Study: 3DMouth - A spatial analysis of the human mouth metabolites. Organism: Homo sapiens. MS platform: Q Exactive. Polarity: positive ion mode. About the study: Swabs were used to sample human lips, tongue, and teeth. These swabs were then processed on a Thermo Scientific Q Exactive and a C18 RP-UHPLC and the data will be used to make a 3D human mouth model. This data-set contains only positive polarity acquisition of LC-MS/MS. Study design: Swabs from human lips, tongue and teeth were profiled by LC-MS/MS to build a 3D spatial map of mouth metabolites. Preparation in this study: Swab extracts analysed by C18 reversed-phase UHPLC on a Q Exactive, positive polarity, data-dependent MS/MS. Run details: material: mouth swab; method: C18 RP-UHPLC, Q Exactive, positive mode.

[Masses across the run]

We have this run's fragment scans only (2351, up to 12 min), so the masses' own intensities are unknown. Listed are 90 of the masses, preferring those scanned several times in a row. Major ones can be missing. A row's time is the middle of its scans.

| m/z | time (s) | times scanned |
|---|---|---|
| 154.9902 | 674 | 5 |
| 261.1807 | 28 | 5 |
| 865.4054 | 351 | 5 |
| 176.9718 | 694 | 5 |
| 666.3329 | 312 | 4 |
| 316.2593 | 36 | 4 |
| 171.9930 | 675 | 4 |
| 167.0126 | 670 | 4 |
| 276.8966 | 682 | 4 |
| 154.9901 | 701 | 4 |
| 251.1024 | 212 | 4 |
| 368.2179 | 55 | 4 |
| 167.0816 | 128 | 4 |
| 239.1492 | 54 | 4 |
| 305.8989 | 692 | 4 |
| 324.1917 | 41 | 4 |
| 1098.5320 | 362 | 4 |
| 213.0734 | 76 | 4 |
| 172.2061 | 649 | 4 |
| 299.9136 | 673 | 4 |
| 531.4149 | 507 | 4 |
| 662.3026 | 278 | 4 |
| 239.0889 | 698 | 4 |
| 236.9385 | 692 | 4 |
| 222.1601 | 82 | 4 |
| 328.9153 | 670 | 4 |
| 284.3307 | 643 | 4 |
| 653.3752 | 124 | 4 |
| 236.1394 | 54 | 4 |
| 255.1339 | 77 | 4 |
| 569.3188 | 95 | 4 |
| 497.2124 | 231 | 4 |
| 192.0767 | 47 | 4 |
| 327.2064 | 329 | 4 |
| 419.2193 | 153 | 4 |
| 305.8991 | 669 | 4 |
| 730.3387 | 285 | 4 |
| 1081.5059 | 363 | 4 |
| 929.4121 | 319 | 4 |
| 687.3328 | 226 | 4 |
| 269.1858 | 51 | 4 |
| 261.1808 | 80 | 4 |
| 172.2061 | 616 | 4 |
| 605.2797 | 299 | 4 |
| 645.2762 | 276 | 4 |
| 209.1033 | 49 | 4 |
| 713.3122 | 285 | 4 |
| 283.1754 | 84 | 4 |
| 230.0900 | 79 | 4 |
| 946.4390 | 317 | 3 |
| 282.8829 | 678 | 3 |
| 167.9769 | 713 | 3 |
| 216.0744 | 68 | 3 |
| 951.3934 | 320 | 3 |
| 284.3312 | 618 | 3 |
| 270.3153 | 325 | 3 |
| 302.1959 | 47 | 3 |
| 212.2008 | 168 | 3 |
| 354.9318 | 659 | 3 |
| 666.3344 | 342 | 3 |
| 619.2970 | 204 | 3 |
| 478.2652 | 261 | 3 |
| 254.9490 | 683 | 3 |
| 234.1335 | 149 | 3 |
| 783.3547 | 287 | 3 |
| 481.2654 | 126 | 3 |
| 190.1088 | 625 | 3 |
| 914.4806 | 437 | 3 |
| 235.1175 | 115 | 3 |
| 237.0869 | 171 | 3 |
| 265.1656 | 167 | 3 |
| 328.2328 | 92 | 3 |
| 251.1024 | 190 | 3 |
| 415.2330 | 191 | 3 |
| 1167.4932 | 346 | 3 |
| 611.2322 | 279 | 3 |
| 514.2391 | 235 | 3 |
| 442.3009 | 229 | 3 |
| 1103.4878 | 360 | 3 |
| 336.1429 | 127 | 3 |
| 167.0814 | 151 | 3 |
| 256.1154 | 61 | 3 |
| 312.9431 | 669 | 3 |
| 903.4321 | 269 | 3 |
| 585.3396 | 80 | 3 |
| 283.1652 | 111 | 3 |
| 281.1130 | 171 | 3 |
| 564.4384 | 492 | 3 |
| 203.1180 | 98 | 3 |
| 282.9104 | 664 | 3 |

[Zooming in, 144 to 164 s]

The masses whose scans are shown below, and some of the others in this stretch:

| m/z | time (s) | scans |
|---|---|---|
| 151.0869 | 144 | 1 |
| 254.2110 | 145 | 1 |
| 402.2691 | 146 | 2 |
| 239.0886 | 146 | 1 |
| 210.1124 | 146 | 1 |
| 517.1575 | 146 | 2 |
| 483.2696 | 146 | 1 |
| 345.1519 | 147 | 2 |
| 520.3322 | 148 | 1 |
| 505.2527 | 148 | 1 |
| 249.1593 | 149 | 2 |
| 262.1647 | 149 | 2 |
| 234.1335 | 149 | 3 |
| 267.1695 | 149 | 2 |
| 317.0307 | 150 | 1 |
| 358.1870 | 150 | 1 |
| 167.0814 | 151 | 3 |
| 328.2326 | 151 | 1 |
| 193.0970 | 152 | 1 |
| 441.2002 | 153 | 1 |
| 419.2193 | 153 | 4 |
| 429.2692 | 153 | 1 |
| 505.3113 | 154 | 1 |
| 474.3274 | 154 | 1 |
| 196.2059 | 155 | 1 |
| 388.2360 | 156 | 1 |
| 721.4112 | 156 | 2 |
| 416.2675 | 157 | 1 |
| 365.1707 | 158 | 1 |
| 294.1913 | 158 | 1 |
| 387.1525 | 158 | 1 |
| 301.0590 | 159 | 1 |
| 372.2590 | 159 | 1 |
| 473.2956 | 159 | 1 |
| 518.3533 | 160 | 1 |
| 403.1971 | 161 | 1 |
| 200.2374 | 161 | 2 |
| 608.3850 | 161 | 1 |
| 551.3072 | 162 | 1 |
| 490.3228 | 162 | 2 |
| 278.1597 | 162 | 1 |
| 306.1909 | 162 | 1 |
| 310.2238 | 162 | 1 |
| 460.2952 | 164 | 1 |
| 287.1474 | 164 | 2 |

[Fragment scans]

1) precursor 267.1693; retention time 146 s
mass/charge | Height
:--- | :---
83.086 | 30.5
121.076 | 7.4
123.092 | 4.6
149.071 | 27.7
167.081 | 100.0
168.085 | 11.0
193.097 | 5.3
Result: Best ion formula, uncertain: C14H23N2O3+. Confidence 0.86.
Annotated peaks:
- m/z 83.086 C6H11+
- m/z 121.076 C7H9N2+
- m/z 123.092 C7H11N2+
- m/z 149.071 C8H9N2O+
- m/z 167.081 C8H11N2O2+
- m/z 193.097 C10H13N2O2+

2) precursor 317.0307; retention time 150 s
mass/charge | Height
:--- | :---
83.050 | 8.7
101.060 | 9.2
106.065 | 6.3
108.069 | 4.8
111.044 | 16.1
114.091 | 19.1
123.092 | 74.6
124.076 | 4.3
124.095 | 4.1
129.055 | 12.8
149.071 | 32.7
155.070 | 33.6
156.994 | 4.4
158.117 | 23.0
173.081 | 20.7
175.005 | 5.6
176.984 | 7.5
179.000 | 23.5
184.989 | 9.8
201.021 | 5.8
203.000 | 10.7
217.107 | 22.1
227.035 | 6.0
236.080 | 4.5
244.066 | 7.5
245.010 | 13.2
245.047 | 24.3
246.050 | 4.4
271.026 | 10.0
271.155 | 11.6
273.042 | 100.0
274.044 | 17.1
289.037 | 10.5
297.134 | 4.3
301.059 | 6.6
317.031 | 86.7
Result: Mass differences fit CO to 289.037, CO2 to 273.042, CH2O2 to 271.026. Low-mass fragments fit 106.065 C7H8N+. No formula scored well. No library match.

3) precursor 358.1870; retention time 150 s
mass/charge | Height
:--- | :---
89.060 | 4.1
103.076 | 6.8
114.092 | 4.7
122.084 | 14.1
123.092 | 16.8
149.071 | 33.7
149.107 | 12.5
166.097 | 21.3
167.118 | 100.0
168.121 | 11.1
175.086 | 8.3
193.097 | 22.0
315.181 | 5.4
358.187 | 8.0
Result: C18H24N5O3+; most likely C18H23N5O3 as [M+H]+. No structure assigned. Confidence 0.86.
Annotated peaks:
- m/z 103.076 C5H11O2+
- m/z 114.092 C6H12NO+
- m/z 123.092 C7H11N2+
- m/z 149.071 C8H9N2O+
- m/z 149.107 C9H13N2+
- m/z 166.097 C8H12N3O+
- m/z 167.118 C9H15N2O+
- m/z 175.086 C10H11N2O+
- m/z 193.097 C10H13N2O2+
- m/z 315.181 C17H23N4O2+
- m/z 358.187 C18H24N5O3+ precursor

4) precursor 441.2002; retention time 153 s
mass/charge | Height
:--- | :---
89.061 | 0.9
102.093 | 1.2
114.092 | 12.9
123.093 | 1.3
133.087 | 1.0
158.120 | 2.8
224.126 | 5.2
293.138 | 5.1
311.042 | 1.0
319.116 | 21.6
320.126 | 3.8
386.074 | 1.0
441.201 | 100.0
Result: [M+Na]+ of C23H26N6O2; a weak lead is Cc1ccc(NC(=O)NC(C)c2ccccn2)cc1NC(=O)NC(C)c1ccccn1 or something close to it. Confidence 0.50. Likely class: Benzene and substituted derivatives. This ion alone may not settle the call.
Annotated peaks:
- m/z 102.093 C5H12NO+
- m/z 114.092 C6H12NO+
- m/z 123.093 C7H11N2+
- m/z 293.138 C15H18N4NaO+
- m/z 319.116 C16H16N4NaO2+
- m/z 441.201 C23H26N6NaO2+ precursor

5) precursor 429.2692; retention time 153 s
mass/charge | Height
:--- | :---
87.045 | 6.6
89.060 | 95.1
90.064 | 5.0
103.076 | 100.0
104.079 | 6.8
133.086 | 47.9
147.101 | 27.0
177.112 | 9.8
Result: Likely nonaethylene glycol monomethyl ether, COCCOCCOCCOCCOCCOCCOCCOCCOCCO (C19H40O10, [M+H]+). Confidence 0.76.
Annotated peaks:
- m/z 87.045 C4H7O2+
- m/z 89.060 C4H9O2+
- m/z 103.076 C5H11O2+ (piece *CCOCCOC)
- m/z 133.086 C6H13O3+
- m/z 147.101 C7H15O3+ (piece *CCOCCOCCOC)
- m/z 177.112 C8H17O4+
Ranked candidates for C19H40O10 [M+H]+:
- nonaethylene glycol monomethyl ether, COCCOCCOCCOCCOCCOCCOCCOCCOCCO 76%
- none of these 24%

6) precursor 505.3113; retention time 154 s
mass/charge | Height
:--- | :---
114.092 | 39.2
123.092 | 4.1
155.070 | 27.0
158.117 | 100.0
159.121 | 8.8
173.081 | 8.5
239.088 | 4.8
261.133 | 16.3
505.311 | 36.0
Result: Best ion formula, uncertain: C24H45N2O9+. Confidence 0.50.
Annotated peaks:
- m/z 114.092 C6H12NO+
- m/z 123.092 C7H11N2+
- m/z 158.117 C8H16NO2+
- m/z 173.081 C8H13O4+
- m/z 239.088 C7H15N2O7+
- m/z 261.133 C12H21O6+
- m/z 505.311 C24H45N2O9+ precursor

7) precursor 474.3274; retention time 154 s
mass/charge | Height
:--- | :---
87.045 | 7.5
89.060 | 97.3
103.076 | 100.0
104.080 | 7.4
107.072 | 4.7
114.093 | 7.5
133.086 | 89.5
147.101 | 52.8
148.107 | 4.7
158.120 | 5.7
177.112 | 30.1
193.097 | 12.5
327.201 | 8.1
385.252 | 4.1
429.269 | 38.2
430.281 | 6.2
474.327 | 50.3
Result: C21H48NO10+; most likely C21H44O10 as [M+NH4]+. No structure assigned. This scan alone may not settle the call. Confidence 0.91.
Annotated peaks:
- m/z 87.045 C4H7O2+
- m/z 89.060 C4H9O2+
- m/z 103.076 C5H11O2+
- m/z 107.072 C4H11O3+
- m/z 133.086 C6H13O3+
- m/z 147.101 C7H15O3+
- m/z 177.112 C8H17O4+
- m/z 327.201 C14H31O8+
- m/z 429.269 C19H41O10+
- m/z 474.327 C21H48NO10+ precursor

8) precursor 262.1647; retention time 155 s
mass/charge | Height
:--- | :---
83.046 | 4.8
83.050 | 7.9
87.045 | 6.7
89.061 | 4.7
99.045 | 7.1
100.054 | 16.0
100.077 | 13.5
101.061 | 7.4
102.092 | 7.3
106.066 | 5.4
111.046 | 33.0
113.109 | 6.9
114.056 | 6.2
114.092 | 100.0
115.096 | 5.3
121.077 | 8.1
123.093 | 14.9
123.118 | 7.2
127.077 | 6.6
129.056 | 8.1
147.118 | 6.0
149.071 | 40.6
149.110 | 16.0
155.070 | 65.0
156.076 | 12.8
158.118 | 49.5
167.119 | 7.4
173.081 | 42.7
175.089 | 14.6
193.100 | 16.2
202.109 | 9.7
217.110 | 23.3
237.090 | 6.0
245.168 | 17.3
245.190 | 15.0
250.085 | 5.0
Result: C12H24NO5+; most likely C12H23NO5 as [M+H]+. No structure assigned.

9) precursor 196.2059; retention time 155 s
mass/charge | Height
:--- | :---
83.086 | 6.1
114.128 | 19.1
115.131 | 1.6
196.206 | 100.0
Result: Likely N,N-Dicyclohexylmethylamine, CN(C1CCCCC1)C1CCCCC1 (C13H25N, [M+H]+). Confidence 0.88.
Annotated peaks:
- m/z 83.086 C6H11+ (piece *C1CCCCC1)
- m/z 114.128 C7H16N+ (piece *N(C)C1CCCCC1)
- m/z 196.206 C13H26N+ precursor
Ranked candidates for C13H25N [M+H]+:
- N,N-Dicyclohexylmethylamine, CN(C1CCCCC1)C1CCCCC1 88%
- N-hept-6-enylcyclohexanamine, C=CCCCCCNC1CCCCC1 5%
- none of these 7%

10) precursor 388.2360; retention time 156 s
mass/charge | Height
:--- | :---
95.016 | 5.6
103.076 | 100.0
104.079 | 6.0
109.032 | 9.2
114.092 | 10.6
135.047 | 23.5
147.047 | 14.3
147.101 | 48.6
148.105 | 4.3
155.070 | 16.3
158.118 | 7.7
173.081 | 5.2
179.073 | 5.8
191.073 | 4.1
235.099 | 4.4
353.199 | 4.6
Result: No formula scored well. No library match.

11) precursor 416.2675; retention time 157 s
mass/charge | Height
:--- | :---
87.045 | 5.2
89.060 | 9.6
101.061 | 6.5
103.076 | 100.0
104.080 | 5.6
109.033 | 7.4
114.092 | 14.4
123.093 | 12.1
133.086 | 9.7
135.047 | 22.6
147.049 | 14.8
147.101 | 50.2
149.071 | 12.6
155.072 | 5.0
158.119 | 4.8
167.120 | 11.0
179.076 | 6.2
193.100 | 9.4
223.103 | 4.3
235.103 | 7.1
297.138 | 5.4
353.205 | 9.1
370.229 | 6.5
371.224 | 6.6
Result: Low-mass fragments fit 123.093 C7H11N2+, 101.061 C5H9O2+, 89.060 C4H9O2+, 87.045 C4H7O2+. No formula scored well. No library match.

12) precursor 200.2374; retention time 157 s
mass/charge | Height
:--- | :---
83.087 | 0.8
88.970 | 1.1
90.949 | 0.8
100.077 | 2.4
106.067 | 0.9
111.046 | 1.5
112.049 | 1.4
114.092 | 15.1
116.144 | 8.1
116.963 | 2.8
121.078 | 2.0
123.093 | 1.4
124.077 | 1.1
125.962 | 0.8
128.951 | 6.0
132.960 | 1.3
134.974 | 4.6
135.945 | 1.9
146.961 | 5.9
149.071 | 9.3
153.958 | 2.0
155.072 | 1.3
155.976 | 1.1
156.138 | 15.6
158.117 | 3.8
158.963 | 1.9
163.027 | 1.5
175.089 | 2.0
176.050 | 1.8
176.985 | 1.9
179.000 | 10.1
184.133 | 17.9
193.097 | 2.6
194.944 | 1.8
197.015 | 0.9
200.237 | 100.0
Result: Best ion formula, uncertain: C13H30N+.

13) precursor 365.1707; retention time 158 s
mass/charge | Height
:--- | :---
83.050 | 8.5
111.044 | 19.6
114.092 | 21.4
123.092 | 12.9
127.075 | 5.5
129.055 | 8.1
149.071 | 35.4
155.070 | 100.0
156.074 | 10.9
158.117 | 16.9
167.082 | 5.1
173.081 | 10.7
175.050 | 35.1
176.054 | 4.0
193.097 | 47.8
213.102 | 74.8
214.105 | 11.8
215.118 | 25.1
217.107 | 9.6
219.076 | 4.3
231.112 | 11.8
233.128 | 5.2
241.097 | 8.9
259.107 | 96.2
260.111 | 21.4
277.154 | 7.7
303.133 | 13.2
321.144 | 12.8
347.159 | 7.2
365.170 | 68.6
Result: C18H25N2O6+; most likely C18H24N2O6 as [M+H]+. No structure assigned. Confidence 0.88.
Annotated peaks:
- m/z 83.050 C5H7O+
- m/z 111.044 C6H7O2+
- m/z 114.092 C6H12NO+
- m/z 123.092 C7H11N2+
- m/z 127.075 C7H11O2+
- m/z 129.055 C6H9O3+
- m/z 149.071 C8H9N2O+
- m/z 158.117 C8H16NO2+
- m/z 167.082 C8H11N2O2+
- m/z 173.081 C8H13O4+
- m/z 175.050 C9H7N2O2+
- m/z 193.097 C10H13N2O2+
- m/z 213.102 C13H13N2O+
- m/z 215.118 C13H15N2O+
- m/z 217.107 C10H17O5+
- m/z 219.076 C11H11N2O3+
- m/z 231.112 C13H15N2O2+
- m/z 233.128 C13H17N2O2+
- m/z 259.107 C14H15N2O3+
- m/z 277.154 C15H21N2O3+
- m/z 303.133 C16H19N2O4+
- m/z 321.144 C16H21N2O5+
- m/z 347.159 C18H23N2O5+
- m/z 365.170 C18H25N2O6+ precursor

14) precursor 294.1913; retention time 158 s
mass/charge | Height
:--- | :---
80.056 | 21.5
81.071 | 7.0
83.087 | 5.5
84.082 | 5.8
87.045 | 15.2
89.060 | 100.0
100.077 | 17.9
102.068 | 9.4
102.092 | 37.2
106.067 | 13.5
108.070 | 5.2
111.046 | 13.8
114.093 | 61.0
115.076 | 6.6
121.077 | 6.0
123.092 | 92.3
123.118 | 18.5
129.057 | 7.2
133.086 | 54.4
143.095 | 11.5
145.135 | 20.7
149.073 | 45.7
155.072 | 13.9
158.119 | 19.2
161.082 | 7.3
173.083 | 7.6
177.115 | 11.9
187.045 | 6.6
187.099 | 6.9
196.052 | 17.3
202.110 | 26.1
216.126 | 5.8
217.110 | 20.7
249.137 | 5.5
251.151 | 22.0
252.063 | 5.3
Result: Best ion formula, uncertain: C13H28NO6+. This scan alone may not settle the call. Confidence 0.79.
Annotated peaks:
- m/z 81.071 C6H9+
- m/z 83.087 C6H11+
- m/z 87.045 C4H7O2+
- m/z 89.060 C4H9O2+
- m/z 115.076 C6H11O2+
- m/z 123.118 C9H15+
- m/z 133.086 C6H13O3+
- m/z 161.082 C7H13O4+
- m/z 251.151 C11H23O6+

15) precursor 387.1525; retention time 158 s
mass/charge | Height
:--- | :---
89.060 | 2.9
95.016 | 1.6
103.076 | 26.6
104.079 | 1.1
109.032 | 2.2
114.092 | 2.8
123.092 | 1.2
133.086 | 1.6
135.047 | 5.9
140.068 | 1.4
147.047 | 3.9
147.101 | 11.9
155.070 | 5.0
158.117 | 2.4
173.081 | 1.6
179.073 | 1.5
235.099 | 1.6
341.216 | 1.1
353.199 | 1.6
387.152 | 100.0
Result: Comes out with scan 13, and the two masses fit one molecule, C18H24N2O6, as [M+H]+ there and [M+Na]+ here. So this ion is probably C18H24N2NaO6+.
Annotated peaks:
- m/z 89.060 C4H9O2+
- m/z 103.076 C5H11O2+
- m/z 114.092 C6H12NO+
- m/z 123.092 C7H11N2+
- m/z 133.086 C6H13O3+
- m/z 140.068 C5H11NNaO2+
- m/z 147.101 C7H15O3+
- m/z 158.117 C8H16NO2+
- m/z 173.081 C8H13O4+
- m/z 387.152 C18H24N2NaO6+ precursor

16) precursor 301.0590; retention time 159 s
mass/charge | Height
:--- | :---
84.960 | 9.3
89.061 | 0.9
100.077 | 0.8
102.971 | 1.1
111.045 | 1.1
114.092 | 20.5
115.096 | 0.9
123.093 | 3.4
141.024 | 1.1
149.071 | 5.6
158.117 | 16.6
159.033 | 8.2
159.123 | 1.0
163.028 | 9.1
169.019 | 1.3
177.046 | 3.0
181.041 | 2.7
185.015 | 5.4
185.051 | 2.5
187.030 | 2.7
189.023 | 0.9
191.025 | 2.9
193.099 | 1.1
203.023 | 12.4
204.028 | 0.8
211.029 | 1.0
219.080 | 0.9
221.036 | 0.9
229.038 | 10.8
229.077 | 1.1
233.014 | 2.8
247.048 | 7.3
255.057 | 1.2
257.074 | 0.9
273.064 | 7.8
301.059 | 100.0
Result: Reads as metal adduct ion. Confidence 0.55.

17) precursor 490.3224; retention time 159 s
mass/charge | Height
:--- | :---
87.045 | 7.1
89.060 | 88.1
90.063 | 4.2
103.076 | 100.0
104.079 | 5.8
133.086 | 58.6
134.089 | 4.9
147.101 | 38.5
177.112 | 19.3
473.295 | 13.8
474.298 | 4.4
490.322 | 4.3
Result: Likely COCCOCCOCCOCCOCCOCCOCCOCCOCCOCCO (C21H44O11, [M+NH4]+). Confidence 0.75. Likely class: Organooxygen compounds.
Annotated peaks:
- m/z 87.045 C4H7O2+
- m/z 89.060 C4H9O2+
- m/z 103.076 C5H11O2+ (piece *CCOCCOC)
- m/z 133.086 C6H13O3+
- m/z 147.101 C7H15O3+ (piece *CCOCCOCCOC)
- m/z 177.112 C8H17O4+
- m/z 473.295 C21H45O11+
- m/z 490.322 C21H48NO11+ precursor
Ranked candidates for C21H44O11 [M+NH4]+:
- COCCOCCOCCOCCOCCOCCOCCOCCOCCOCCO 75%
- none of these 25%

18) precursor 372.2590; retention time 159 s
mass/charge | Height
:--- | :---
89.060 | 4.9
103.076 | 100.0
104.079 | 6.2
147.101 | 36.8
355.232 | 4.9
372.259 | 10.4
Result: Likely COCCOCCOCCOCCOCCOCCOCCOC (C16H34O8, [M+NH4]+). Confidence 0.80.
Annotated peaks:
- m/z 89.060 C4H9O2+ (piece *COCCOC)
- m/z 103.076 C5H11O2+ (piece *CCOCCOC)
- m/z 147.101 C7H15O3+ (piece *CCOCCOCCOC)
- m/z 355.232 C16H35O8+
- m/z 372.259 C16H38NO8+ precursor
Ranked candidates for C16H34O8 [M+NH4]+:
- COCCOCCOCCOCCOCCOCCOCCOC 80%
- none of these 20%

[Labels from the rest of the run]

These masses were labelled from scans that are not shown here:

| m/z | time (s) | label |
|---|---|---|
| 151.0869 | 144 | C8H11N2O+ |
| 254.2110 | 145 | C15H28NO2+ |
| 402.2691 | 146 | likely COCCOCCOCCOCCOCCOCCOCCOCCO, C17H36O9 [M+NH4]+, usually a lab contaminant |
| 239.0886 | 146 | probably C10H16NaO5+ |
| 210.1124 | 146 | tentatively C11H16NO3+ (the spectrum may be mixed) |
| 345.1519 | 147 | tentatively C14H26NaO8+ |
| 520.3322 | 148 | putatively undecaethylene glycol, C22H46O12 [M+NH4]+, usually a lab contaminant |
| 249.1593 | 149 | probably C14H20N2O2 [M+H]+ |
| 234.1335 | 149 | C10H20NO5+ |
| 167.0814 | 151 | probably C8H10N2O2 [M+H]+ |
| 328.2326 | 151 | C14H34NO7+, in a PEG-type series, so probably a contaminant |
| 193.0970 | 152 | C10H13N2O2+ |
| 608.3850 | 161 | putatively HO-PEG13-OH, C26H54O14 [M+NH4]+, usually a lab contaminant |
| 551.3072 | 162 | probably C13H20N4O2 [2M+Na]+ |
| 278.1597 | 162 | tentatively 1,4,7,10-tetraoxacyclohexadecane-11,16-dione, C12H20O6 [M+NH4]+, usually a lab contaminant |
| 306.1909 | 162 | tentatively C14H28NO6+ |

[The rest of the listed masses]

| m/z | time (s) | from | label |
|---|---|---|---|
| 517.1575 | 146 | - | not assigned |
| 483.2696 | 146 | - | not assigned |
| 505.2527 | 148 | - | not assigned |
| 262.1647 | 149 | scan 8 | probably C12H23NO5 [M+H]+ |
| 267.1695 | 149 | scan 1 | tentatively C14H23N2O3+ |
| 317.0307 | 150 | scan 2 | not assigned |
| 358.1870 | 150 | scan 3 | probably C18H23N5O3 [M+H]+ |
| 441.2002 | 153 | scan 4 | tentatively Cc1ccc(NC(=O)NC(C)c2ccccn2)cc1NC(=O)NC(C)c1ccccn1 or an isomer, C23H26N6O2 [M+Na]+ |
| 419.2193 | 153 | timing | probably [M+H]+ of the molecule that gives 441.2002 (C23H26N6O2) |
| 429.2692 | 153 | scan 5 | likely nonaethylene glycol monomethyl ether, C19H40O10 [M+H]+, usually a lab contaminant |
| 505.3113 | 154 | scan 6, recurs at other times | tentatively C24H45N2O9+ (perhaps background, or a peak's tail) |
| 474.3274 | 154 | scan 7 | probably C21H44O10 [M+NH4]+, in a PEG-type series, so probably a contaminant |
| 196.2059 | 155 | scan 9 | likely N,N-Dicyclohexylmethylamine, C13H25N [M+H]+, usually a lab contaminant |
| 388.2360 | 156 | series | probably an ethoxylated polymer, in a series with steps of C2H4O |
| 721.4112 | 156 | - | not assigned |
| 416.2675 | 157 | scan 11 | not assigned |
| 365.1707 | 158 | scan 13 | probably C18H24N2O6 [M+H]+ |
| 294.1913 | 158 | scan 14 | tentatively C13H28NO6+ |
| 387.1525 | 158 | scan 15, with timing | probably [M+Na]+ of the molecule that gives 365.1707 (C18H24N2O6) |
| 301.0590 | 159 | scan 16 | probably a metal adduct ion |
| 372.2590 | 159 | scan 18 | likely COCCOCCOCCOCCOCCOCCOCCOC, C16H34O8 [M+NH4]+, usually a lab contaminant |
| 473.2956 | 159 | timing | probably [M+H]+ of the molecule that gives 490.3228 (likely COCCOCCOCCOCCOCCOCCOCCOCCOCCOCCO), usually a lab contaminant |
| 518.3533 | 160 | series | probably an ethoxylated polymer, in a series with steps of C2H4O |
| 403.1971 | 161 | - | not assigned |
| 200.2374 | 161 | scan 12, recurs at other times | tentatively C13H30N+ (perhaps background, or a peak's tail) |
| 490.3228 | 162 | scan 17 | likely COCCOCCOCCOCCOCCOCCOCCOCCOCCOCCO, C21H44O11 [M+NH4]+, usually a lab contaminant |
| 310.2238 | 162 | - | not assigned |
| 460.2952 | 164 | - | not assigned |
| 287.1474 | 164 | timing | probably [M+Na]+ of the molecule that gives 551.3072 (C13H20N4O2) |

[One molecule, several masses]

- At 153 s, 2 masses probably come from one molecule, tentatively Cc1ccc(NC(=O)NC(C)c2ccccn2)cc1NC(=O)NC(C)c1ccccn1 or an isomer (C23H26N6O2): 441.2002 [M+Na]+ and 419.2193 [M+H]+.
- At 158 s, 2 masses probably come from one molecule, C18H24N2O6: 365.1707 [M+H]+ and 387.1525 [M+Na]+.
- At 162 s, 2 masses probably come from one molecule, C13H20N4O2: 551.3072 [2M+Na]+ and 287.1474 [M+Na]+.
- At 162 s, 2 masses probably come from one molecule, likely COCCOCCOCCOCCOCCOCCOCCOCCOCCOCCO (C21H44O11), usually a lab contaminant: 490.3228 [M+NH4]+ and 473.2956 [M+H]+.